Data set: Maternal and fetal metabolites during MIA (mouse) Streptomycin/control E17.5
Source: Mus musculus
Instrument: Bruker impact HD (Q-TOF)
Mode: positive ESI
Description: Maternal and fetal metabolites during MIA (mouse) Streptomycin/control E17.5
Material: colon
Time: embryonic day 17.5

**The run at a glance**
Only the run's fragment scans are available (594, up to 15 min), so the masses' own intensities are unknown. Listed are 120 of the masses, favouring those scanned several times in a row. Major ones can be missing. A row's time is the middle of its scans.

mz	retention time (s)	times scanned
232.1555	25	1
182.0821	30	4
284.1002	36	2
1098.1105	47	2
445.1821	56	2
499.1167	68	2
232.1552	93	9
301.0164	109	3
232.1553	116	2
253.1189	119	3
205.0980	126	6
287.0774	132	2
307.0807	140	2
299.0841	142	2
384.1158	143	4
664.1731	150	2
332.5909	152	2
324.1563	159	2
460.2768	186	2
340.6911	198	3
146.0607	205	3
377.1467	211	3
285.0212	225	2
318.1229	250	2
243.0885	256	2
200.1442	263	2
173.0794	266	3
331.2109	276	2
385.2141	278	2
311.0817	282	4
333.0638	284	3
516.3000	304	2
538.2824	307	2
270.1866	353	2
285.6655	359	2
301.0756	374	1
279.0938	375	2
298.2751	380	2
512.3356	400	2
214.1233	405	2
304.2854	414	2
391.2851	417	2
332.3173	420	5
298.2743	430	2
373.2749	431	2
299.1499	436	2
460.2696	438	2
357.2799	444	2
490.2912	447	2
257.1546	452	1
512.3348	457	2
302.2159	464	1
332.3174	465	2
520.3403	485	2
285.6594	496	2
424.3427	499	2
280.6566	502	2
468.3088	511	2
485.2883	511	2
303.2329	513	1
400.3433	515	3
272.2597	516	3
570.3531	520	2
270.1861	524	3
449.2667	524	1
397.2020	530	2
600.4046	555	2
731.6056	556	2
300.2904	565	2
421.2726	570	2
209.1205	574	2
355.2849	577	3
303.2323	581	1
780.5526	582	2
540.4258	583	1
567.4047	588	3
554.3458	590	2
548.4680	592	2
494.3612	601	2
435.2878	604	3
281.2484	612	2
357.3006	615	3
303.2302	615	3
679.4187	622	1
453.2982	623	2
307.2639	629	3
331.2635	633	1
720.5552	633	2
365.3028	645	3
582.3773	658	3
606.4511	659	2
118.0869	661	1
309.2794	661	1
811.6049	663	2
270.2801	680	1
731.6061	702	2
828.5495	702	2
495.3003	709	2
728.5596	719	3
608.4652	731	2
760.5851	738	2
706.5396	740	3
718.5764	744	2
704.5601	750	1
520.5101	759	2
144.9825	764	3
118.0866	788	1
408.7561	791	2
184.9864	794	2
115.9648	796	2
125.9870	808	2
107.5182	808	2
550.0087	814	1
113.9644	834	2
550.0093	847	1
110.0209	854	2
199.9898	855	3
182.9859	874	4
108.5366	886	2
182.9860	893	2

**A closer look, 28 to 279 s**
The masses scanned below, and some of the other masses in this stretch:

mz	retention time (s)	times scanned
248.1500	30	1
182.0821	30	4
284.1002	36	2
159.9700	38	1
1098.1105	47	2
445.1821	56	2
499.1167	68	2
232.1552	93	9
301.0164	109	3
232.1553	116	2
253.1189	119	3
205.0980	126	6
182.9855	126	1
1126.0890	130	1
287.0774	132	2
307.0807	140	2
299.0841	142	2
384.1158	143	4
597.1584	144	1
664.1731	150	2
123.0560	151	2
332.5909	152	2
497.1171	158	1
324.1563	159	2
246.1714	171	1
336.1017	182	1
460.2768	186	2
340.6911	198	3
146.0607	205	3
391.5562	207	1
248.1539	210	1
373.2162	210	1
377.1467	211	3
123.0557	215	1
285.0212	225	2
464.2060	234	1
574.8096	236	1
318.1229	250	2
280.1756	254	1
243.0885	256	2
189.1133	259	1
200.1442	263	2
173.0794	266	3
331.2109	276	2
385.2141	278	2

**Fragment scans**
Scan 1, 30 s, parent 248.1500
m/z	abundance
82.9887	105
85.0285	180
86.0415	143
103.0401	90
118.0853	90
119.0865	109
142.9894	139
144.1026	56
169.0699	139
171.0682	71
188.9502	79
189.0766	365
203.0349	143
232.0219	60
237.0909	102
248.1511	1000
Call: CAR 4:0;O, C11H21NO5, [M+H]+; acylcarnitine by its class-specific fragments.

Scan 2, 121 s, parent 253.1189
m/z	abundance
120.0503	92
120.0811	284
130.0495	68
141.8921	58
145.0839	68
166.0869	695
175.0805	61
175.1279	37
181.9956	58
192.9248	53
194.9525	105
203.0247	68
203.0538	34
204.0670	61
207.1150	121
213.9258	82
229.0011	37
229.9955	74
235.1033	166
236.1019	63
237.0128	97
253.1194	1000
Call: Fragments: 204.0670 C11H10NO3+, 166.0869 C9H12NO2+, 130.0495 C5H8NO3+, 120.0811 C8H10N+. Ion C12H17N2O4+, likely [M+H]+ of C12H16N2O4; structure open. Likely class: Carboxylic acids and derivatives.
Ranked candidates for C12H16N2O4 [M+H]+:
Ser-phe, NC(CO)C(=O)NC(Cc1ccccc1)C(=O)O (0.23)
something else (0.77)

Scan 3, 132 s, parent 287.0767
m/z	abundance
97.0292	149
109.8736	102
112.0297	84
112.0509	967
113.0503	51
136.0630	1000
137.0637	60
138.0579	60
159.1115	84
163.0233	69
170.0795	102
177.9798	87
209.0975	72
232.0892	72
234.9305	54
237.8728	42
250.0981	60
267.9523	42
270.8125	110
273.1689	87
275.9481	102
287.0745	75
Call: By mass alone: 112.0509 C4H6N3O+, 97.0292 C5H5O2+.

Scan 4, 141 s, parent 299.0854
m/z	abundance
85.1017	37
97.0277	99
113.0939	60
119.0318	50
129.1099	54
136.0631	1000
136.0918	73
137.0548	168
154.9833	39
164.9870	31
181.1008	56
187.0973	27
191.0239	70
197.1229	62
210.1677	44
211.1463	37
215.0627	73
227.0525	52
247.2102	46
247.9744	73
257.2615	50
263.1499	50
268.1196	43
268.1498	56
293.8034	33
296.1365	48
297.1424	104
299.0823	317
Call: Candidate ion formulas, none certain: C16H15N2O2S+ 0.09.

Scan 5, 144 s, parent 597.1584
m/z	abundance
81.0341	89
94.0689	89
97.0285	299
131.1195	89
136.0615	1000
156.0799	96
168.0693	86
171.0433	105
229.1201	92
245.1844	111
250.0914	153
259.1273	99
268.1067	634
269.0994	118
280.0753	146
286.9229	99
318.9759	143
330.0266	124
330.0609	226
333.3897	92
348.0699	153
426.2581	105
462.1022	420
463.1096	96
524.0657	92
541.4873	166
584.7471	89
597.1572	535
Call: Assigned ions: 156.0799 C4H15NO3P+, 97.0285 C5H5O2+, 81.0341 C5H5O+. [M+H]+ of C20H25N10O10P; a weak lead is Nc1ncnc2c1ncn2C1OC(COP(=O)(O)OC2C(CO)OC(n3cnc4c(N)ncnc43)C2O)C(O)C1O or something close to it. Likely class: Purine nucleotides.
Ranked candidates for C20H25N10O10P [M+H]+:
Nc1ncnc2c1ncn2C1OC(COP(=O)(O)OC2C(CO)OC(n3cnc4c(N)ncnc43)C2O)C(O)C1O (0.23)
Nc1ncnc2c1ncn2C1OC(COP(=O)(O)OC2C(O)C(CO)OC2n2cnc3c(N)ncnc32)C(O)C1O (0.22)
Nc1ncnc2c1ncn2C1OC(COP(=O)(O)OCC2OC(n3cnc4c(N)ncnc43)C(O)C2O)C(O)C1O (0.05)
Nc1ncnc2c1ncn2C1OC(CO)C(OP(=O)(O)OC2C(CO)OC(n3cnc4c(N)ncnc43)C2O)C1O (0.05)
Nc1nc2c(ncn2C2OC(CO)C(O)C2OP(=O)(O)OCC2OC(n3cnc4c(N)ncnc43)CC2O)c(=O)[nH]1 (0.04)
something else (0.41)

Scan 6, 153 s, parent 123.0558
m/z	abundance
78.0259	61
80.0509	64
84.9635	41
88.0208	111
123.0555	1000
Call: Best ion formula, uncertain: C6H7N2O+.

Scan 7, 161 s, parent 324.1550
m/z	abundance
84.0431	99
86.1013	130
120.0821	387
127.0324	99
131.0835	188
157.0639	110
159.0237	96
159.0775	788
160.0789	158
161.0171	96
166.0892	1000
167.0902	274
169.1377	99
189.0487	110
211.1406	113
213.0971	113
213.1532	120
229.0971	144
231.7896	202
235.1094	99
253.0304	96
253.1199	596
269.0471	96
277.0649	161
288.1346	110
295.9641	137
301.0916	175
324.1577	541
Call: Mass differences fit 2 H2O to 288.1346. By mass alone: 159.0775 C6H11N2O3+.

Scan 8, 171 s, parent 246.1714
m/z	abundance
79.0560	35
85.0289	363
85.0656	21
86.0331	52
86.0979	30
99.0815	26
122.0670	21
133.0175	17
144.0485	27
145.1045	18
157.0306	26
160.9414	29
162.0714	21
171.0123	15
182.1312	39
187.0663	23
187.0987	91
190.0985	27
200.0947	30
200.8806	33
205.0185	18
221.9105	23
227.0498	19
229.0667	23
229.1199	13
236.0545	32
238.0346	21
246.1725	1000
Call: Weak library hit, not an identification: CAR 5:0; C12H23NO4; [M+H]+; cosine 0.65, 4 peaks. Mass differences fit C3H9N to 187.0987. By mass alone: 99.0815 C6H11O+, 85.0656 C5H9O+, 85.0289 C4H5O2+.

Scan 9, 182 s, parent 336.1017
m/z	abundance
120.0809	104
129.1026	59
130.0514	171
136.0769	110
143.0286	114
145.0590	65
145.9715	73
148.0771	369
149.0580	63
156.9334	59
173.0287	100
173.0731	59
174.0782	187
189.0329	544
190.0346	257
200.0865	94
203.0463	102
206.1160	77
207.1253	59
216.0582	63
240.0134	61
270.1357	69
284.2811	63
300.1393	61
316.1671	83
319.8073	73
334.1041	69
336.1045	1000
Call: Ion C15H18N3O4S+, likely [M+H]+ of C15H17N3O4S; structure open. Likely class: Carboxylic acids and derivatives. This scan alone may not settle the call.
Ranked candidates for C15H17N3O4S [M+H]+:
O=C(O)CNC(=O)C1CSC(Cc2c[nH]c3ccc(O)cc23)N1 (in silico) (0.20)
something else (0.80)

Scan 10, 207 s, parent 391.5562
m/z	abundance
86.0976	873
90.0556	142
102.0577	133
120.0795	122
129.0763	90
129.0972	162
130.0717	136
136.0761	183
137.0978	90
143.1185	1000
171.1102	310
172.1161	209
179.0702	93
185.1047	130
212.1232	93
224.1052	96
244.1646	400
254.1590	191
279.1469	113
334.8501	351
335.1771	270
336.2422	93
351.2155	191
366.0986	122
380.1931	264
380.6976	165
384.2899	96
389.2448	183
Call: By mass alone: 143.1185 C7H15N2O+, 136.0761 C8H10NO+, 90.0556 C3H8NO2+. Possible markers: 136.0761 (tyrosine immonium).

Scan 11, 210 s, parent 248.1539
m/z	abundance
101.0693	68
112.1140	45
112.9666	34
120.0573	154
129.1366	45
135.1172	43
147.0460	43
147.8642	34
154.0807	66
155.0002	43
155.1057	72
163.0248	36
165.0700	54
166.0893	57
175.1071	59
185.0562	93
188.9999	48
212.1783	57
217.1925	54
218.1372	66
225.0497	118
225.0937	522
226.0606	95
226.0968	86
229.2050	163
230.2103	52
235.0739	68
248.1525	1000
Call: Mass differences fit HCl to 212.1783.

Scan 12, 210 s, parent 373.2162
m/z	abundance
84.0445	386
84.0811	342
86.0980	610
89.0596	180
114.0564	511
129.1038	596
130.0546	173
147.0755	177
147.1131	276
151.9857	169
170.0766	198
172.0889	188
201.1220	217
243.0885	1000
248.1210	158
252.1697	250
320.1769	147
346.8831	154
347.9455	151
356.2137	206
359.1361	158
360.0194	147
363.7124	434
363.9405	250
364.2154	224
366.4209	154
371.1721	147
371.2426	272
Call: By mass alone: 147.1131 C6H15N2O2+, 89.0596 C4H9O2+, 84.0811 C5H10N+, 84.0445 C4H6NO+. Possible markers: 89.0596 (polyethylene glycol unit), 84.0811 (lysine or pipecolate immonium), 84.0445 (glutamate or glutamine fragment).

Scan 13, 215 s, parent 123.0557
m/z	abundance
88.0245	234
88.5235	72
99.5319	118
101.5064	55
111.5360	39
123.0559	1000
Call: Best ion formula, uncertain: C6H7N2O+. This scan alone may not settle the call.

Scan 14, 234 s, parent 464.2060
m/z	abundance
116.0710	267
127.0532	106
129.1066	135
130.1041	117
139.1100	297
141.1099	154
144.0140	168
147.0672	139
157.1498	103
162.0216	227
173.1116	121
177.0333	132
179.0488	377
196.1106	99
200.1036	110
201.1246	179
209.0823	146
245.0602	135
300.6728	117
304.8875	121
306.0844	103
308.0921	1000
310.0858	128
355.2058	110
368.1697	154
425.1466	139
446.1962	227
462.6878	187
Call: Mass differences fit H2O to 446.1962. By mass alone: 147.0672 C7H7N4+, 116.0710 C5H10NO2+.

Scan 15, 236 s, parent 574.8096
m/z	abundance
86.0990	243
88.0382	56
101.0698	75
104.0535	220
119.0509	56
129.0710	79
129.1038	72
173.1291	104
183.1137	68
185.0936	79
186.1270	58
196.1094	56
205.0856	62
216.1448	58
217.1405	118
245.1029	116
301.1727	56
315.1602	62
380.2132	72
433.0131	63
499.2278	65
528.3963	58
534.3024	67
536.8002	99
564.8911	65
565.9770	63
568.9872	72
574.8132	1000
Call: By mass alone: 173.1291 C8H17N2O2+, 129.0710 C10H9+.

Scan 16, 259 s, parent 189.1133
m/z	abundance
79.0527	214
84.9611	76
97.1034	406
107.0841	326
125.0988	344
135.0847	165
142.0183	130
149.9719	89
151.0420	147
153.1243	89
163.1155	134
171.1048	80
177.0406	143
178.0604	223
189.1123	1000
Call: Ion C9H17O4+, likely [M+H]+ of C9H16O4; structure open.

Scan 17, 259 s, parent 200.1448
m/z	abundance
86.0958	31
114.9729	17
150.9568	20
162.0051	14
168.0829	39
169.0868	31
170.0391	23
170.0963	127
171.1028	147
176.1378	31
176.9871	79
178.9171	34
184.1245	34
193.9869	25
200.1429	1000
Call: Best ion formula, uncertain: C14H18N+. This scan alone may not settle the call.

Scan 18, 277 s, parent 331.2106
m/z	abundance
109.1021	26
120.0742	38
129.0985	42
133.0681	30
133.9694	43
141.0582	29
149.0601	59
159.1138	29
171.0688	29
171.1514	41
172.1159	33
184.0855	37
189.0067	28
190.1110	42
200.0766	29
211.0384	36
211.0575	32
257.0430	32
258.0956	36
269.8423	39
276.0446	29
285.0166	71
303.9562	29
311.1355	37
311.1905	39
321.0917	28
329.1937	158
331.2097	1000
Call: By mass alone: 159.1138 C7H15N2O2+, 109.1021 C8H13+.

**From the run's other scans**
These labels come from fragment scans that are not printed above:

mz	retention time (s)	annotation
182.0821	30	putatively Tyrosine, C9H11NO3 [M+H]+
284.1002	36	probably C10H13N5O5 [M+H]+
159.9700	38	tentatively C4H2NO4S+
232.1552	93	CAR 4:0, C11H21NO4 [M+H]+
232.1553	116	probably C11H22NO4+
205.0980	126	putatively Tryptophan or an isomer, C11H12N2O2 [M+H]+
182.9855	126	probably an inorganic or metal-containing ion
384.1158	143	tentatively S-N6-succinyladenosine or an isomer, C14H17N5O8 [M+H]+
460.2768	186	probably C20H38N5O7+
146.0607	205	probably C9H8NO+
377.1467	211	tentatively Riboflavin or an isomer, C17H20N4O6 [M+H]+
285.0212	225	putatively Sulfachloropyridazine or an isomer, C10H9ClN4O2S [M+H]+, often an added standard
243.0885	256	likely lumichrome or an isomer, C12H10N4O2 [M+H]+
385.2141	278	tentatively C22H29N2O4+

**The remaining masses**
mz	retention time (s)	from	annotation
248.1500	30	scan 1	CAR 4:0;O, C11H21NO5 [M+H]+
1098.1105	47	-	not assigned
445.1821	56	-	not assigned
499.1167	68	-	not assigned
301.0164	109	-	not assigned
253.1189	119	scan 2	probably C12H16N2O4 [M+H]+
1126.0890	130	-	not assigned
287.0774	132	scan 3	not assigned
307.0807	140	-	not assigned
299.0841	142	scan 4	not assigned
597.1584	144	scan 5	tentatively Nc1ncnc2c1ncn2C1OC(COP(=O)(O)OC2C(CO)OC(n3cnc4c(N)ncnc43)C2O)C(O)C1O or an isomer, C20H25N10O10P [M+H]+
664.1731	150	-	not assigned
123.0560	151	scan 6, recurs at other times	tentatively C6H7N2O+ (perhaps background, or a peak's tail)
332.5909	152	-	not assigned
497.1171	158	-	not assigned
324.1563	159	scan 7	not assigned
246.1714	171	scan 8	not assigned
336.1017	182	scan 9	probably C15H17N3O4S [M+H]+
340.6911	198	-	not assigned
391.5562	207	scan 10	not assigned
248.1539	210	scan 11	not assigned
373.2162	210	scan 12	not assigned
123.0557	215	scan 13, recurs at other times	tentatively C6H7N2O+ (perhaps background, or a peak's tail)
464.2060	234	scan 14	not assigned
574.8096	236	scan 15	not assigned
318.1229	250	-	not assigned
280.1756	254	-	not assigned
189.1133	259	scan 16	probably C9H16O4 [M+H]+
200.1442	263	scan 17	tentatively C14H18N+
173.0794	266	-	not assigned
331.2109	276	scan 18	not assigned